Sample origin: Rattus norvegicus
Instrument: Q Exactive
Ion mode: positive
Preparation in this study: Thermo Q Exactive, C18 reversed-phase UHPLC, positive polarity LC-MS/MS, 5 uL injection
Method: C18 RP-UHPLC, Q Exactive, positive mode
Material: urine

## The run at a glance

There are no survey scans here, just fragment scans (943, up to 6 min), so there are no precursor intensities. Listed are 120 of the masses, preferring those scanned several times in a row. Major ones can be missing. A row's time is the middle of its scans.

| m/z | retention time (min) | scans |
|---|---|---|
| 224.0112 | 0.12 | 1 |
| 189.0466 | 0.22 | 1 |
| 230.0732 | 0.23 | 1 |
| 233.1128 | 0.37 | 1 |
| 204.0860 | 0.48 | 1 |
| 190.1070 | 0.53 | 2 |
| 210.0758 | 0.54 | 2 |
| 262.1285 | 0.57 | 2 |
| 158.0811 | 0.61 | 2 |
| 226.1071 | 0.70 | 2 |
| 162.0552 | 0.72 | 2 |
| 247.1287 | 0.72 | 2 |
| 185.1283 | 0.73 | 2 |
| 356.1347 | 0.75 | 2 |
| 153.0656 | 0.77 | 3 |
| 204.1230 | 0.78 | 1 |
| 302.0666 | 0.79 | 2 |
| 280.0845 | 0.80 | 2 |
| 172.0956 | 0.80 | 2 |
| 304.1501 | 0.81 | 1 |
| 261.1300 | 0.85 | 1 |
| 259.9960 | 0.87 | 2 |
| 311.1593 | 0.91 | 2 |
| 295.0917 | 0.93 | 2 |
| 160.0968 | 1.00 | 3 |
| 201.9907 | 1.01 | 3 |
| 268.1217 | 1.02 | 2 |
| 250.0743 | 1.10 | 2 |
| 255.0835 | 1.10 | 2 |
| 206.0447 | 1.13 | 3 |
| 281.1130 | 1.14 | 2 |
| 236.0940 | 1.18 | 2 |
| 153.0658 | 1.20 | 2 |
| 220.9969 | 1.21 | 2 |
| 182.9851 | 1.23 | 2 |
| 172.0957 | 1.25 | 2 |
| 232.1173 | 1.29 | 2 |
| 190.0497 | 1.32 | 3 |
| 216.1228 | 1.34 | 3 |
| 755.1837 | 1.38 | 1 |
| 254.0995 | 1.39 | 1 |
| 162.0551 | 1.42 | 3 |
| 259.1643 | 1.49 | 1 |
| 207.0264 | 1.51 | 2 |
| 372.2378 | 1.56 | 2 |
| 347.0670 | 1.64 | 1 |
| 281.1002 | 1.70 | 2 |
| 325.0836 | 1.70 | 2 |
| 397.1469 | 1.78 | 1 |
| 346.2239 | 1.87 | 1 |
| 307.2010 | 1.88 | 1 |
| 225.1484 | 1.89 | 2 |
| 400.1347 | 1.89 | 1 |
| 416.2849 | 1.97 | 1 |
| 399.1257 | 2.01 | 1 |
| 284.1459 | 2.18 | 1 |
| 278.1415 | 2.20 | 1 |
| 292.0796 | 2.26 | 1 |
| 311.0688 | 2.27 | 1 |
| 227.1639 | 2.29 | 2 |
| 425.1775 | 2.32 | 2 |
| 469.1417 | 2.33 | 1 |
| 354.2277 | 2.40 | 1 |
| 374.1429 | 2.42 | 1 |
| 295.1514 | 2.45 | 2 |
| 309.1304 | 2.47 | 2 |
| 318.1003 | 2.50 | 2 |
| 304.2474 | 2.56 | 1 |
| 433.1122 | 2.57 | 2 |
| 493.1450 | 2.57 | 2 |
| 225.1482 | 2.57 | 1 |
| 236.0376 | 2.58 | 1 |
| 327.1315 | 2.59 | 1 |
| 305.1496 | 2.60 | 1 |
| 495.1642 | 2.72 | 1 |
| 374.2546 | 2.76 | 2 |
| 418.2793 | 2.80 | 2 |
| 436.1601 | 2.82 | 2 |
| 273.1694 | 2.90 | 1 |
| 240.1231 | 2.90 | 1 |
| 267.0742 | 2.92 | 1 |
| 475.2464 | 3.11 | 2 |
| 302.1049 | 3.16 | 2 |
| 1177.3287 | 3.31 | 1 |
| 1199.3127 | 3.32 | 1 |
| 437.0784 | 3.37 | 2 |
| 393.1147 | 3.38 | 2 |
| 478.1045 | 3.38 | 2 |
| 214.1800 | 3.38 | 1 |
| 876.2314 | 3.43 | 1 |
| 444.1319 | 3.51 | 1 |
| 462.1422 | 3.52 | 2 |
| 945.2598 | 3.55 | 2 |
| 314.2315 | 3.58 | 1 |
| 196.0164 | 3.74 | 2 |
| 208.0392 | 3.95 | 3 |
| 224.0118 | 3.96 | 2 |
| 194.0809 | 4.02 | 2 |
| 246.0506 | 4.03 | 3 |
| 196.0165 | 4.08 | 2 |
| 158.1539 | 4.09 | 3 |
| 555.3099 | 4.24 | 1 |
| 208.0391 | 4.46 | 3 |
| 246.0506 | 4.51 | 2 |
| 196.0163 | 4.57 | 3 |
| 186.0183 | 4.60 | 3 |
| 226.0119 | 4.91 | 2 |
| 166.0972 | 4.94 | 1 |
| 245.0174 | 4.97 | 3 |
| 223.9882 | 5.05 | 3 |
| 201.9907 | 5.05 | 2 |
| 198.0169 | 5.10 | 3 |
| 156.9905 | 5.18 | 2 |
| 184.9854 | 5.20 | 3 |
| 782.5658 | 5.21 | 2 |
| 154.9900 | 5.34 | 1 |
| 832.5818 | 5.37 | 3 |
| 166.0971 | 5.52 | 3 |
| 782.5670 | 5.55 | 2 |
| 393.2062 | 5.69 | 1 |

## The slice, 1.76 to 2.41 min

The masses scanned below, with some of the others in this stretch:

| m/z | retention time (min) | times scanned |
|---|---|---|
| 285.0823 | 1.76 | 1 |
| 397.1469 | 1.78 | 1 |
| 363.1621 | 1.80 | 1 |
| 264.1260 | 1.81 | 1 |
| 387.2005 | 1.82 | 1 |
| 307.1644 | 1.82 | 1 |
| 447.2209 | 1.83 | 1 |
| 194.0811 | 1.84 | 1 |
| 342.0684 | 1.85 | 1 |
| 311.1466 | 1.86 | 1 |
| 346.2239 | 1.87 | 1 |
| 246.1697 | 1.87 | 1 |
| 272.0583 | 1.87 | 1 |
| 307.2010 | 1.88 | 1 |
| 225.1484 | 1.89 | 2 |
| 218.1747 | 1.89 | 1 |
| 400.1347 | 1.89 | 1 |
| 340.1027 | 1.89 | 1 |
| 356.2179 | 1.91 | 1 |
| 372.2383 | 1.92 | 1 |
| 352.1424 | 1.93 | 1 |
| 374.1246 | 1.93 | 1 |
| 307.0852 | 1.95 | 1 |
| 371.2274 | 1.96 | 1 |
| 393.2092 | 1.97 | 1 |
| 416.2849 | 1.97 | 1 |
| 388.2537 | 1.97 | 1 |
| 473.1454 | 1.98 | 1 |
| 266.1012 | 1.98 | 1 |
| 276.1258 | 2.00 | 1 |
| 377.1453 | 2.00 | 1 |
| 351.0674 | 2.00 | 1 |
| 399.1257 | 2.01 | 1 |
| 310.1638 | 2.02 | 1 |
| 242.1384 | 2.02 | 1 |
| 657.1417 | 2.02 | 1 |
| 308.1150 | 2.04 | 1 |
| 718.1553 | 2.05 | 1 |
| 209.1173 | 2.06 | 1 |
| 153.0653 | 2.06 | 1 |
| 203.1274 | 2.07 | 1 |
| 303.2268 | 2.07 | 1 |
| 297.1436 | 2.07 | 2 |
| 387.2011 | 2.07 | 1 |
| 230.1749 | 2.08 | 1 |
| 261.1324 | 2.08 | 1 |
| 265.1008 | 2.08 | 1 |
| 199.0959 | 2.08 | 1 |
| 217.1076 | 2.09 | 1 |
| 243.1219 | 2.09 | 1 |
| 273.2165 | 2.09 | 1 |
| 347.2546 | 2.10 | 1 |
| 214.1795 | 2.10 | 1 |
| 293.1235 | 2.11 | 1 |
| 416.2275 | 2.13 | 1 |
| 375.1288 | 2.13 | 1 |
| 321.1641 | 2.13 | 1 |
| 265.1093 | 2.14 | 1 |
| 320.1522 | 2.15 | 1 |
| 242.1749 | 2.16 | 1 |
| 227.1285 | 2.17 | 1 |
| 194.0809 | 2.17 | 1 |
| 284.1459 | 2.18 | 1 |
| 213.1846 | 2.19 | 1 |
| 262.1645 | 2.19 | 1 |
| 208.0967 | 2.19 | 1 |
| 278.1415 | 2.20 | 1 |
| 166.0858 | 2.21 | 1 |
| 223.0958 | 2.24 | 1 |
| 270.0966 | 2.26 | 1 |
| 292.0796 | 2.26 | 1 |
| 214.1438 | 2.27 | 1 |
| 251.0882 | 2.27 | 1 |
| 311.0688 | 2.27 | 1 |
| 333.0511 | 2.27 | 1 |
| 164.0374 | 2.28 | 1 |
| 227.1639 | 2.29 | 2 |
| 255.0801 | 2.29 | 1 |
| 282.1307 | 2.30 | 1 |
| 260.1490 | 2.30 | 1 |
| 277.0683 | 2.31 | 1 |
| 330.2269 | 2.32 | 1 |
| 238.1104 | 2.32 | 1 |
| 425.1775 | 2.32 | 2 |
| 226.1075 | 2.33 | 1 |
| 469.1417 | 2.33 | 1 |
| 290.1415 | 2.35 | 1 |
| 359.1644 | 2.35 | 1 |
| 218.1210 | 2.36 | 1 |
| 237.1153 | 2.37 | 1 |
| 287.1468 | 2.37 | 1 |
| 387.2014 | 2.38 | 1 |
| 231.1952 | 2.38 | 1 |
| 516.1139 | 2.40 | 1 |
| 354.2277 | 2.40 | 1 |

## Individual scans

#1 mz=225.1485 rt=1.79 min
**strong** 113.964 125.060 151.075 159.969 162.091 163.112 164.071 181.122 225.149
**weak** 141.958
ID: Best ion formula, uncertain: C13H21O3+.

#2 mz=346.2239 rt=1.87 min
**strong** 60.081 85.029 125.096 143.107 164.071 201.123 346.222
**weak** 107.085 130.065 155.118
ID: Lipid: CAR 10:1;O2 (C17H31NO6, [M+H]+). Only the carbons, unsaturation and extra oxygens of the chain are known.
Peak formulas, by exact mass:
60.081 C3H10N+
85.029 C4H5O2+
107.085 C8H11+
125.096 C8H13O+
130.065 C9H8N+
143.107 C8H15O2+
164.071 C9H10NO2+
346.222 C17H32NO6+ (precursor)

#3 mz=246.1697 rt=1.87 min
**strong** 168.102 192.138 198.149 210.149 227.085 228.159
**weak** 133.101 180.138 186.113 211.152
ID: The ion is C12H24NO4+.
Peak formulas, by exact mass:
133.101 C10H13+
168.102 C9H14NO2+
180.138 C11H18NO+
186.113 C9H16NO3+
192.138 C12H18NO+
198.149 C11H20NO2+
210.149 C12H20NO2+
228.159 C12H22NO3+

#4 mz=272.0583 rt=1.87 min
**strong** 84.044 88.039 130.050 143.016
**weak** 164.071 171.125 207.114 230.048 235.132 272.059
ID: Likely formula C11H13NO5S ([M+H]+, ion C11H14NO5S+). Class: Carboxylic acids and derivatives.
Peak formulas, by exact mass:
84.044 C4H6NO+
88.039 C3H6NO2+
130.050 C5H8NO3+
143.016 C6H7O2S+
164.071 C9H10NO2+
230.048 C9H12NO4S+
272.059 C11H14NO5S+ (precursor)

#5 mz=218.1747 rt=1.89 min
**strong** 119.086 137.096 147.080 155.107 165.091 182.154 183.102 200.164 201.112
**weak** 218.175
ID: Likely formula C11H23NO3 ([M+H]+, ion C11H24NO3+).
Peak formulas, by exact mass:
119.086 C9H11+
137.096 C9H13O+
155.107 C9H15O2+
182.154 C11H20NO+
200.164 C11H22NO2+
218.175 C11H24NO3+ (precursor)

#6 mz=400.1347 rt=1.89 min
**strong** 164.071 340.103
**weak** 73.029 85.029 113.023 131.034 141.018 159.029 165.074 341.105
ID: Formula only (level 4): ion C16H22N3O9+; adduct uncertain.
Peak formulas, by exact mass:
85.029 C4H5O2+
113.023 C5H5O3+
164.071 C9H10NO2+
340.103 C15H18NO8+

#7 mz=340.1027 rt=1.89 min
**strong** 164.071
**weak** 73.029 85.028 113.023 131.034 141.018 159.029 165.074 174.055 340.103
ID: Likely formula C15H17NO8 ([M+H]+, ion C15H18NO8+). Class: Organooxygen compounds.
Chance of each structure for C15H17NO8 [M+H]+:
O=C1CCc2cc(OC3OC(C(=O)O)C(O)C(O)C3O)ccc2N1, p=29%
C=CC(=O)Nc1ccc(OC2OC(C(=O)O)C(O)C(O)C2O)cc1, p=4%
5-Hydroxy-6-methoxyindole glucuronide, COc1cc2[nH]ccc2cc1OC1OC(C(=O)O)C(O)C(O)C1O, p=4%
not listed, p=63%
Peak formulas, by exact mass:
85.028 C4H5O2+
113.023 C5H5O3+
141.018 C6H5O4+
164.071 C9H10NO2+
340.103 C15H18NO8+ (precursor)

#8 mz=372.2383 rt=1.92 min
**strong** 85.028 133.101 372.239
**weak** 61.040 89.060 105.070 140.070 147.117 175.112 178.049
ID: Lipid: CAR 12:2;O2 (C19H33NO6, [M+H]+).
Peak formulas, by exact mass:
85.028 C4H5O2+
89.060 C4H9O2+
105.070 C8H9+
133.101 C10H13+
140.070 C7H10NO2+
147.117 C11H15+
175.112 C12H15O+
178.049 C9H8NO3+
372.239 C19H34NO6+ (precursor)

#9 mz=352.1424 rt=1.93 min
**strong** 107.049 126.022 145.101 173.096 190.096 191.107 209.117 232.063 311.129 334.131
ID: Likely formula C14H25NO7S ([M+H]+, ion C14H26NO7S+).
Peak formulas, by exact mass:
107.049 C7H7O+
126.022 C2H8NO3S+
145.101 C11H13+
173.096 C12H13O+
191.107 C12H15O2+
209.117 C12H17O3+
232.063 C9H14NO4S+
334.131 C14H24NO6S+

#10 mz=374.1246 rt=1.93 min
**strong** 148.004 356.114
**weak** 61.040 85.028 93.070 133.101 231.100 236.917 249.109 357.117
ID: Appears at about the same time as scan 9, and together they fit one molecule, C14H25NO7S, as [M+H]+ there and [M+Na]+ here. So this ion is probably C14H25NNaO7S+.
Peak formulas, by exact mass:
85.028 C4H5O2+
133.101 C10H13+
249.109 C12H18NaO4+
356.114 C14H23NNaO6S+

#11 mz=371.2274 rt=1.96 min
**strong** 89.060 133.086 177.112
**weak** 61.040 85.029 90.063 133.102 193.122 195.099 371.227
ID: [M+H]+ of C16H34O9, probably Octaethylene glycol, OCCOCCOCCOCCOCCOCCOCCOCCO. Class: Organooxygen compounds.
Chance of each structure for C16H34O9 [M+H]+:
Octaethylene glycol, OCCOCCOCCOCCOCCOCCOCCOCCO, p=88%
not listed, p=12%
Peak formulas, by exact mass:
85.029 C4H5O2+
89.060 C4H9O2+ (*CCOCCO)
133.086 C6H13O3+ (*CCOCCOCCO)
133.102 C10H13+
177.112 C8H17O4+ (*CCOCCOCCOCCO)
193.122 C12H17O2+
371.227 C16H35O9+ (precursor)

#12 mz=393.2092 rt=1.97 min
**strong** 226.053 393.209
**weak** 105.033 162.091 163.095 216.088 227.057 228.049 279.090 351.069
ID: Comes out with scan 11, and together they fit one molecule, C16H34O9, as [M+H]+ there and [M+Na]+ here. So this ion is probably C16H34NaO9+.

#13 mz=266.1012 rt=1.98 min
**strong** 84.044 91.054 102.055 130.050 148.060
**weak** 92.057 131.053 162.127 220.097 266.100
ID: Putatively N-Phenylacetylglutamic acid (C13H15NO5, [M+H]+): O=C(O)CCC(NC(=O)Cc1ccccc1)C(=O)O. Class: Organic acids and derivatives > Carboxylic acids and derivatives.
Peak formulas, by exact mass:
84.044 C4H6NO+
91.054 C7H7+ benzyl/tropylium
102.055 C4H8NO2+
130.050 C5H8NO3+
148.060 C5H10NO4+ (*NC(CCC(=O)O)C(=O)O)
220.097 C12H14NO3+
266.100 C13H16NO5+ (precursor)

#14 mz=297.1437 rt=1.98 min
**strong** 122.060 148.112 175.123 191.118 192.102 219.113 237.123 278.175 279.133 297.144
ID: Likely formula C14H20N2O5 ([M+H]+, ion C14H21N2O5+).
Chance of each structure for C14H20N2O5 [M+H]+:
CC(=O)NC(CCCCn1c(C=O)ccc1CO)C(=O)O (in silico), p=7%
CC(=O)OCc1ccc(C=O)n1CCCCC(N)C(=O)O (in silico), p=3%
not listed, p=90%
Peak formulas, by exact mass:
122.060 C7H8NO+
148.112 C10H14N+
175.123 C11H15N2+
191.118 C11H15N2O+
192.102 C11H14NO2+
219.113 C12H15N2O2+
237.123 C12H17N2O3+
279.133 C14H19N2O4+
297.144 C14H21N2O5+ (precursor)

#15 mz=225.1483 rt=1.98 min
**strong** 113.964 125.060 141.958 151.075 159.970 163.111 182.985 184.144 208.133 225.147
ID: Likely formula C13H20O3 ([M+H]+, ion C13H21O3+).

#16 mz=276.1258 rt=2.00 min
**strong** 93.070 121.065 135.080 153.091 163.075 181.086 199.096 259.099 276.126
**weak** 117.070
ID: The ion is C12H22NO4S+.
Peak formulas, by exact mass:
93.070 C7H9+
117.070 C9H9+
121.065 C8H9O+
135.080 C9H11O+
153.091 C9H13O2+
163.075 C10H11O2+
181.086 C10H13O3+
199.096 C10H15O4+
259.099 C12H19O4S+
276.126 C12H22NO4S+ (precursor)

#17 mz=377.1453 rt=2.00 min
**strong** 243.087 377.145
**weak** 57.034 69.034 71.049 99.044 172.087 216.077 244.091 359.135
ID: [M+H]+ of Riboflavin (C17H20N4O6); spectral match. Cc1cc2nc3c(=O)[nH]c(=O)nc-3n(CC(O)C(O)C(O)CO)c2cc1C. Compound class: Organoheterocyclic compounds > Pteridines and derivatives.
Peak formulas, by exact mass:
57.034 C3H5O+
69.034 C4H5O+
71.049 C4H7O+
99.044 C5H7O2+
172.087 C10H10N3+
216.077 C11H10N3O2+
243.087 C12H11N4O2+ (*n1c2nc(=O)[nH]c(=O)c-2nc2cc(C)c(C)cc21)
359.135 C17H19N4O5+
377.145 C17H21N4O6+ (precursor)

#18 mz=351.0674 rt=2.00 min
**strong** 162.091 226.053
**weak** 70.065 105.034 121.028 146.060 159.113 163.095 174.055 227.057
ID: Likely formula C12H18N2O6S2 ([M+H]+, ion C12H19N2O6S2+). Class: Benzene and substituted derivatives.
Chance of each structure for C12H18N2O6S2 [M+H]+:
CCCNS(=O)(=O)c1ccc(C(=O)NCCS(=O)(=O)O)cc1 (in silico), p=19%
not listed, p=81%
Peak formulas, by exact mass:
162.091 C10H12NO+
174.055 C10H8NO2+
226.053 C10H12NO3S+

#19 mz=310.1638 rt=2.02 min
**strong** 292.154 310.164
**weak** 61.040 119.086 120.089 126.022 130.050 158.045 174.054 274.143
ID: The ion is C16H24NO5+. A better scan would help confirm this.
Peak formulas, by exact mass:
119.086 C9H11+
130.050 C5H8NO3+
158.045 C6H8NO4+
274.143 C16H20NO3+
292.154 C16H22NO4+
310.164 C16H24NO5+ (precursor)

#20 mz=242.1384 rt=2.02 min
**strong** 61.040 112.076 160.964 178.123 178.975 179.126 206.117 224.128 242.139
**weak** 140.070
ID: Likely formula C12H19NO4 ([M+H]+, ion C12H20NO4+).
Peak formulas, by exact mass:
112.076 C6H10NO+
140.070 C7H10NO2+
178.123 C11H16NO+
206.117 C12H16NO2+
224.128 C12H18NO3+
242.139 C12H20NO4+ (precursor)

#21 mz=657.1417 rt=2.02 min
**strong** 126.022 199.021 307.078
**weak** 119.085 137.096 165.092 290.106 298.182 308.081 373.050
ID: By mass alone: 165.092 C10H13O2+, 119.085 C9H11+. No confident formula. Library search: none.

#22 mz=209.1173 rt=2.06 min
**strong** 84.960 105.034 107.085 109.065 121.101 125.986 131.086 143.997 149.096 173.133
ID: The ion is C12H17O3+.
Chance of each structure:
12-hydroxyjasmonic acid, O=C(O)CC1CCC(=O)C1CC=CCCO as [M+H-H2O]+, p=5%
4'-hydroxyjasmonic acid, CC(O)C=CCC1C(=O)CCC1CC(=O)O as [M+H-H2O]+, p=4%
2-[4-oxo-5-[(Z)-pent-2-enyl]cyclopent-2-en-1-yl]acetic acid, CCC=CCC1C(=O)C=CC1CC(=O)O as [M+H]+, p=4%
not listed, p=87%
Peak formulas, by exact mass:
105.034 C7H5O+
107.085 C8H11+
109.065 C7H9O+
121.101 C9H13+
131.086 C10H11+
149.096 C10H13O+

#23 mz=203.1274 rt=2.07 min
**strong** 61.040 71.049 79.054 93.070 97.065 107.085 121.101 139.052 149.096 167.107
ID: Likely formula C10H18O4 ([M+H]+, ion C10H19O4+).
Peak formulas, by exact mass:
71.049 C4H7O+
79.054 C6H7+
93.070 C7H9+
97.065 C6H9O+
107.085 C8H11+
121.101 C9H13+
149.096 C10H13O+
167.107 C10H15O2+

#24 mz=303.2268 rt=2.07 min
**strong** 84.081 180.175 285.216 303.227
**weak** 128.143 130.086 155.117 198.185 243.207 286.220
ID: Level 3: related to the [M+H]+ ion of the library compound, CC(=O)NC(CCCCNCC(C)O)C(=O)O, with +C4H8 (+56.0626 Da). Formula C15H30N2O4, [M+H]+. The link is tentative.
Peak formulas, by exact mass:
84.081 C5H10N+
128.143 C8H18N+
130.086 C6H12NO2+
180.175 C12H22N+
198.185 C12H24NO+
243.207 C13H27N2O2+
285.216 C15H29N2O3+
303.227 C15H31N2O4+ (precursor)

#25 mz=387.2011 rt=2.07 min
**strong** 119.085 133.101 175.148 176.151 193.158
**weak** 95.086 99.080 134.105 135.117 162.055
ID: Likely formula C19H30O8 ([M+H]+, ion C19H31O8+).
Peak formulas, by exact mass:
95.086 C7H11+
99.080 C6H11O+
119.085 C9H11+
133.101 C10H13+
135.117 C10H15+
175.148 C13H19+
193.158 C13H21O+

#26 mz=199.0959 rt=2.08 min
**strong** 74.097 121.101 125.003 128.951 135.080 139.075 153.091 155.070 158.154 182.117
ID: Best ion formula, uncertain: C10H15O4+. Much of the strong signal is not assigned to this ion.

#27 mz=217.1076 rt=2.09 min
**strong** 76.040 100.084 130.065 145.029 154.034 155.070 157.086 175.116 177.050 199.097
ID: Neutral losses: H2O to 199.097, C2H4O2 to 157.086. By mass alone: 157.086 C8H13O3+, 155.070 C8H11O3+, 130.065 C9H8N+. Often a marker: 130.065 (indole methylene); isomers are possible. No confident formula. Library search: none.

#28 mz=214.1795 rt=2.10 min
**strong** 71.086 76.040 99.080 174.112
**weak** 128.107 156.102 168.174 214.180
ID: Likely formula C12H23NO2 ([M+H]+, ion C12H24NO2+).
Peak formulas, by exact mass:
71.086 C5H11+
76.040 C2H6NO2+
99.080 C6H11O+
214.180 C12H24NO2+ (precursor)

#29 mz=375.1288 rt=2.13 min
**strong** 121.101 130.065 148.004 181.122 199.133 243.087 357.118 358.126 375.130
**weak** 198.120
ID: Neutral losses: H2O to 357.118, C5H8O4 to 243.087. By mass alone: 130.065 C9H8N+, 121.101 C9H13+. Often a marker: 130.065 (indole methylene); isomers are possible. Candidate ion formulas, none certain: C17H19N4O6+, score 0.15. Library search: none.

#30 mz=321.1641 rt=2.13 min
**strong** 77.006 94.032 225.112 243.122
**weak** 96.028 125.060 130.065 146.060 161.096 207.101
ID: By mass alone: 130.065 C9H8N+, 125.060 C7H9O2+. No confident formula. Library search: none.

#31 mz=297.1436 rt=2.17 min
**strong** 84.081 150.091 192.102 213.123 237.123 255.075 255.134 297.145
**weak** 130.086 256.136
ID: Best ion formula, uncertain: C14H21N2O5+.
Peak formulas, by exact mass:
84.081 C5H10N+
130.086 C6H12NO2+
150.091 C9H12NO+
192.102 C11H14NO2+
213.123 C10H17N2O3+
237.123 C12H17N2O3+
255.134 C12H19N2O4+
297.145 C14H21N2O5+ (precursor)

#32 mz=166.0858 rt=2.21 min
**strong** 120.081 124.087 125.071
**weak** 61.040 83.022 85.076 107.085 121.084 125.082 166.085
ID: The ion is C9H12NO2+. May be an in-source fragment.

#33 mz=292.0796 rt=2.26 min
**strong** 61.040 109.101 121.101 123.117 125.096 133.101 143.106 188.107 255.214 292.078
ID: Likely formula C12H15NO6 ([M+Na]+, ion C12H15NNaO6+). Another ion of the same compound would help confirm this.
Peak formulas, by exact mass:
109.101 C8H13+
121.101 C9H13+
123.117 C9H15+
125.096 C8H13O+
133.101 C10H13+
292.078 C12H15NNaO6+ (precursor)

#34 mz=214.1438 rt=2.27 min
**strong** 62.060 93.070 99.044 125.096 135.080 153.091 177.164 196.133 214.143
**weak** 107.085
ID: The ion is C11H20NO3+.
Peak formulas, by exact mass:
62.060 C2H8NO+
93.070 C7H9+
99.044 C5H7O2+
107.085 C8H11+
125.096 C8H13O+
135.080 C9H11O+
153.091 C9H13O2+
196.133 C11H18NO2+
214.143 C11H20NO3+ (precursor)

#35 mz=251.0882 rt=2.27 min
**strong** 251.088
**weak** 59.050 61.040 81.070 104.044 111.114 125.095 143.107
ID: Best ion formula, uncertain: C11H16NaO5+. Another ion of the same compound would help confirm this.
Peak formulas, by exact mass:
59.050 C3H7O+
81.070 C6H9+
125.095 C8H13O+
143.107 C8H15O2+
251.088 C11H16NaO5+ (precursor)

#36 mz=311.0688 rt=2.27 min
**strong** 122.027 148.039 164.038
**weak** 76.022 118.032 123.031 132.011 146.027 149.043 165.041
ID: Likely formula C13H14N2O5S ([M+H]+, ion C13H15N2O5S+). Class: Carboxylic acids and derivatives.
Peak formulas, by exact mass:
76.022 C2H6NS+
118.032 C4H8NOS+
122.027 C3H8NO2S+
146.027 C5H8NO2S+
148.039 C8H6NO2+
164.038 C5H10NO3S+

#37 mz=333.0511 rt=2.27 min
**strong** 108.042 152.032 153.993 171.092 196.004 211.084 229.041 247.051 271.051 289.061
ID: Appears at about the same time as scan 36, and the two masses fit one molecule, C13H14N2O5S, as [M+H]+ there and [M+Na]+ here. So this ion is probably C13H14N2NaO5S+.
Peak formulas, by exact mass:
108.042 C4H7NNaO+
152.032 C5H7NNaO3+
153.993 C4H5NNaO2S+
171.092 C11H11N2+
211.084 C11H12N2NaO+
229.041 C10H10N2NaOS+
247.051 C10H12N2NaO2S+
271.051 C12H12N2NaO2S+
289.061 C12H14N2NaO3S+

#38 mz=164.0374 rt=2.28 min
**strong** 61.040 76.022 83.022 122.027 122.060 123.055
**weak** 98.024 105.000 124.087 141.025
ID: Likely formula C5H9NO3S ([M+H]+, ion C5H10NO3S+). Class: Carboxylic acids and derivatives.
Chance of each structure for C5H9NO3S [M+H]+:
N-acetyl-l-cysteine, CC(=O)NC(CS)C(=O)O, p=23%
not listed, p=77%
Peak formulas, by exact mass:
76.022 C2H6NS+
98.024 C4H4NO2+
105.000 C3H5O2S+
122.027 C3H8NO2S+

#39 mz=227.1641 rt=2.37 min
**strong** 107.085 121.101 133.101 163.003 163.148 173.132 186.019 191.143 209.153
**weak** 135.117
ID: Likely formula C13H22O3 ([M+H]+, ion C13H23O3+).
Peak formulas, by exact mass:
107.085 C8H11+
121.101 C9H13+
133.101 C10H13+
135.117 C10H15+
163.148 C12H19+
173.132 C13H17+
191.143 C13H19O+
209.153 C13H21O2+

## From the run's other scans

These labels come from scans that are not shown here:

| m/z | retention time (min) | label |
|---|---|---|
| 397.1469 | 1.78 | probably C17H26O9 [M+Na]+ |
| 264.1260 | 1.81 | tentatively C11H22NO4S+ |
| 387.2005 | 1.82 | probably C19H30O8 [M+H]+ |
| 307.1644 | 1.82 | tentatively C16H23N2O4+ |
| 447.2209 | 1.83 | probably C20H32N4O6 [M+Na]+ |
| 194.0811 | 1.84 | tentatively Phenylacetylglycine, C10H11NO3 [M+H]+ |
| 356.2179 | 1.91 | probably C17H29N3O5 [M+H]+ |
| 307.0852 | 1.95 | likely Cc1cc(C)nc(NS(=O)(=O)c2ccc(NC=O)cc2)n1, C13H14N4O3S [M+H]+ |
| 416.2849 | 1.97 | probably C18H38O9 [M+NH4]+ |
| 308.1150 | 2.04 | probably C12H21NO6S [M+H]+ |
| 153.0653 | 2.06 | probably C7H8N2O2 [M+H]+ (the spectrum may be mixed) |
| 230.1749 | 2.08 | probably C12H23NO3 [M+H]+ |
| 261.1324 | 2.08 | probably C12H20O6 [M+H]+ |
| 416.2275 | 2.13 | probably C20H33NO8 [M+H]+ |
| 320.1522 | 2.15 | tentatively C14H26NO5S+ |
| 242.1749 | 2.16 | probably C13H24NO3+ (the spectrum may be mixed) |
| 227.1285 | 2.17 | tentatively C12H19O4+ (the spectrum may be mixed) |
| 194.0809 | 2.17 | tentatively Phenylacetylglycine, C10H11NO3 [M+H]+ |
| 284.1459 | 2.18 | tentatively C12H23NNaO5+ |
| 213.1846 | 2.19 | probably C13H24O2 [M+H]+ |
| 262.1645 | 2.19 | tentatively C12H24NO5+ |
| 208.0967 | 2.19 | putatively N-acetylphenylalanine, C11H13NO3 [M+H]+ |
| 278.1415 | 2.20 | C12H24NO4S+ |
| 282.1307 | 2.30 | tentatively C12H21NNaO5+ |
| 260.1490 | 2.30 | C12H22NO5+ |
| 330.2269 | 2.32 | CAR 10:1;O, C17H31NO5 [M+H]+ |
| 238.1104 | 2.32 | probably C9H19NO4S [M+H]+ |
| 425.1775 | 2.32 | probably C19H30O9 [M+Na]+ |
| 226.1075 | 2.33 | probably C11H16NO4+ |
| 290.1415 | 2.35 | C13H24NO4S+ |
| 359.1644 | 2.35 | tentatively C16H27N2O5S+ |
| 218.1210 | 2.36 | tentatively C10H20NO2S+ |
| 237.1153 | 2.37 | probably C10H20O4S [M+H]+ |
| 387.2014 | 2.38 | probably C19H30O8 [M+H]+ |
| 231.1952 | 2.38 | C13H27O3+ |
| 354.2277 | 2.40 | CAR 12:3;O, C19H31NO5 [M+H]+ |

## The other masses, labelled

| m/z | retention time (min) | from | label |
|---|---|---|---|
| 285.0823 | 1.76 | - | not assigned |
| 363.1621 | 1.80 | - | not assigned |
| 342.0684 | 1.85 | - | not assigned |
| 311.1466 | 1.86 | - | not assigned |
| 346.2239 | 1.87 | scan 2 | CAR 10:1;O2, C17H31NO6 [M+H]+ |
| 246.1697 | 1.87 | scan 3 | C12H24NO4+ |
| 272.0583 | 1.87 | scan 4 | probably C11H13NO5S [M+H]+ |
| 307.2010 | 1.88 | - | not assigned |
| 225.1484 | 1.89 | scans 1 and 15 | probably C13H20O3 [M+H]+ |
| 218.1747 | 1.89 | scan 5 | probably C11H23NO3 [M+H]+ |
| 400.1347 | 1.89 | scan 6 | C16H22N3O9+ |
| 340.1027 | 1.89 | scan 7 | probably C15H17NO8 [M+H]+ |
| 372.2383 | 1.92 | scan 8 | CAR 12:2;O2, C19H33NO6 [M+H]+ |
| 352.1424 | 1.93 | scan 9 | probably C14H25NO7S [M+H]+ |
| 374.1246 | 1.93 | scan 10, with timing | probably [M+Na]+ of the molecule that gives 352.1424 (C14H25NO7S) |
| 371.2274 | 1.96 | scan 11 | likely Octaethylene glycol, C16H34O9 [M+H]+, usually a lab contaminant |
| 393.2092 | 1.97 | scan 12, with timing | probably [M+Na]+ of the molecule that gives 371.2274 (likely Octaethylene glycol), usually a lab contaminant |
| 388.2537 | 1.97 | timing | probably [M+NH4]+ of the molecule that gives 371.2274 (likely Octaethylene glycol), usually a lab contaminant |
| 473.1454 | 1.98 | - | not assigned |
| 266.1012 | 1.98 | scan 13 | putatively N-Phenylacetylglutamic acid, C13H15NO5 [M+H]+ |
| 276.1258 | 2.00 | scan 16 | C12H22NO4S+ |
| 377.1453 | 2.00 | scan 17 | putatively Riboflavin, C17H20N4O6 [M+H]+ |
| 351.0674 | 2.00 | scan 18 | probably C12H18N2O6S2 [M+H]+ |
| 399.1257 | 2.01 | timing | probably [M+Na]+ of the molecule that gives 377.1453 (putatively Riboflavin) |
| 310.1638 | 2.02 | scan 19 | probably C16H24NO5+ |
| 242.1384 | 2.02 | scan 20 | probably C12H19NO4 [M+H]+ |
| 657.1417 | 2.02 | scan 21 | not assigned |
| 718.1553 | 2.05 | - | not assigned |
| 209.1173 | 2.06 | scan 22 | C12H17O3+ |
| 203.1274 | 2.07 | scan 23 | probably C10H18O4 [M+H]+ |
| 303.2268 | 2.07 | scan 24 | probably C15H30N2O4 [M+H]+ |
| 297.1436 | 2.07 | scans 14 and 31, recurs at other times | probably C14H20N2O5 [M+H]+ (perhaps background, or a peak's tail) |
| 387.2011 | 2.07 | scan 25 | probably C19H30O8 [M+H]+ |
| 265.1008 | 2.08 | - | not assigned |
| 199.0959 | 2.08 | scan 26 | tentatively C10H15O4+ (the spectrum may be mixed) |
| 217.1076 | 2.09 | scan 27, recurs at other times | not assigned (perhaps background, or a peak's tail) |
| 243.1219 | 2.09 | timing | probably [M+H-H2O]+ of the molecule that gives 261.1324 (C12H20O6) |
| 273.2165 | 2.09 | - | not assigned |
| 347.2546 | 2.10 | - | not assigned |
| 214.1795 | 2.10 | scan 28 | probably C12H23NO2 [M+H]+ |
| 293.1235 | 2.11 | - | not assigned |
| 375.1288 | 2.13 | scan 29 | not assigned |
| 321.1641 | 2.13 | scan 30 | not assigned |
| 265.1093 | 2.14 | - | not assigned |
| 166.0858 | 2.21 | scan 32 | probably C9H12NO2+ |
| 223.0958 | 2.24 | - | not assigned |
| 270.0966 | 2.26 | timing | probably [M+H]+ of the molecule that gives 292.0796 (C12H15NO6) |
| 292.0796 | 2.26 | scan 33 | probably C12H15NO6 [M+Na]+ |
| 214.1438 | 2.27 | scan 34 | C11H20NO3+ |
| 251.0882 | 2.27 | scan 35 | tentatively C11H16NaO5+ |
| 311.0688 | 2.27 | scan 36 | probably C13H14N2O5S [M+H]+ |
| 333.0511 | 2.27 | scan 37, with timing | probably [M+Na]+ of the molecule that gives 311.0688 (C13H14N2O5S) |
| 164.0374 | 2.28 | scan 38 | probably C5H9NO3S [M+H]+ |
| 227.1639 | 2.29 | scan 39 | probably C13H22O3 [M+H]+ |
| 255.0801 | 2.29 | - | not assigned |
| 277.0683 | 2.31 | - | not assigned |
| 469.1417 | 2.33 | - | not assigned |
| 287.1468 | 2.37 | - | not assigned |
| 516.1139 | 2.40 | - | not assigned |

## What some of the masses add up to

- At 1.93 min, 2 masses probably come from one molecule, C14H25NO7S: 352.1424 [M+H]+ and 374.1246 [M+Na]+.
- At 1.96 min, 3 masses probably come from one molecule, likely Octaethylene glycol (C16H34O9), usually a lab contaminant: 371.2274 [M+H]+, 393.2092 [M+Na]+ and 388.2537 [M+NH4]+.
- At 2.00 min, 2 masses probably come from one molecule, putatively Riboflavin (C17H20N4O6): 377.1453 [M+H]+ and 399.1257 [M+Na]+.
- At 2.08 min, 2 masses probably come from one molecule, C12H20O6: 261.1324 [M+H]+ and 243.1219 [M+H-H2O]+.
- At 2.26 min, 2 masses probably come from one molecule, C12H15NO6: 292.0796 [M+Na]+ and 270.0966 [M+H]+.
- At 2.27 min, 2 masses probably come from one molecule, C13H14N2O5S: 311.0688 [M+H]+ and 333.0511 [M+Na]+.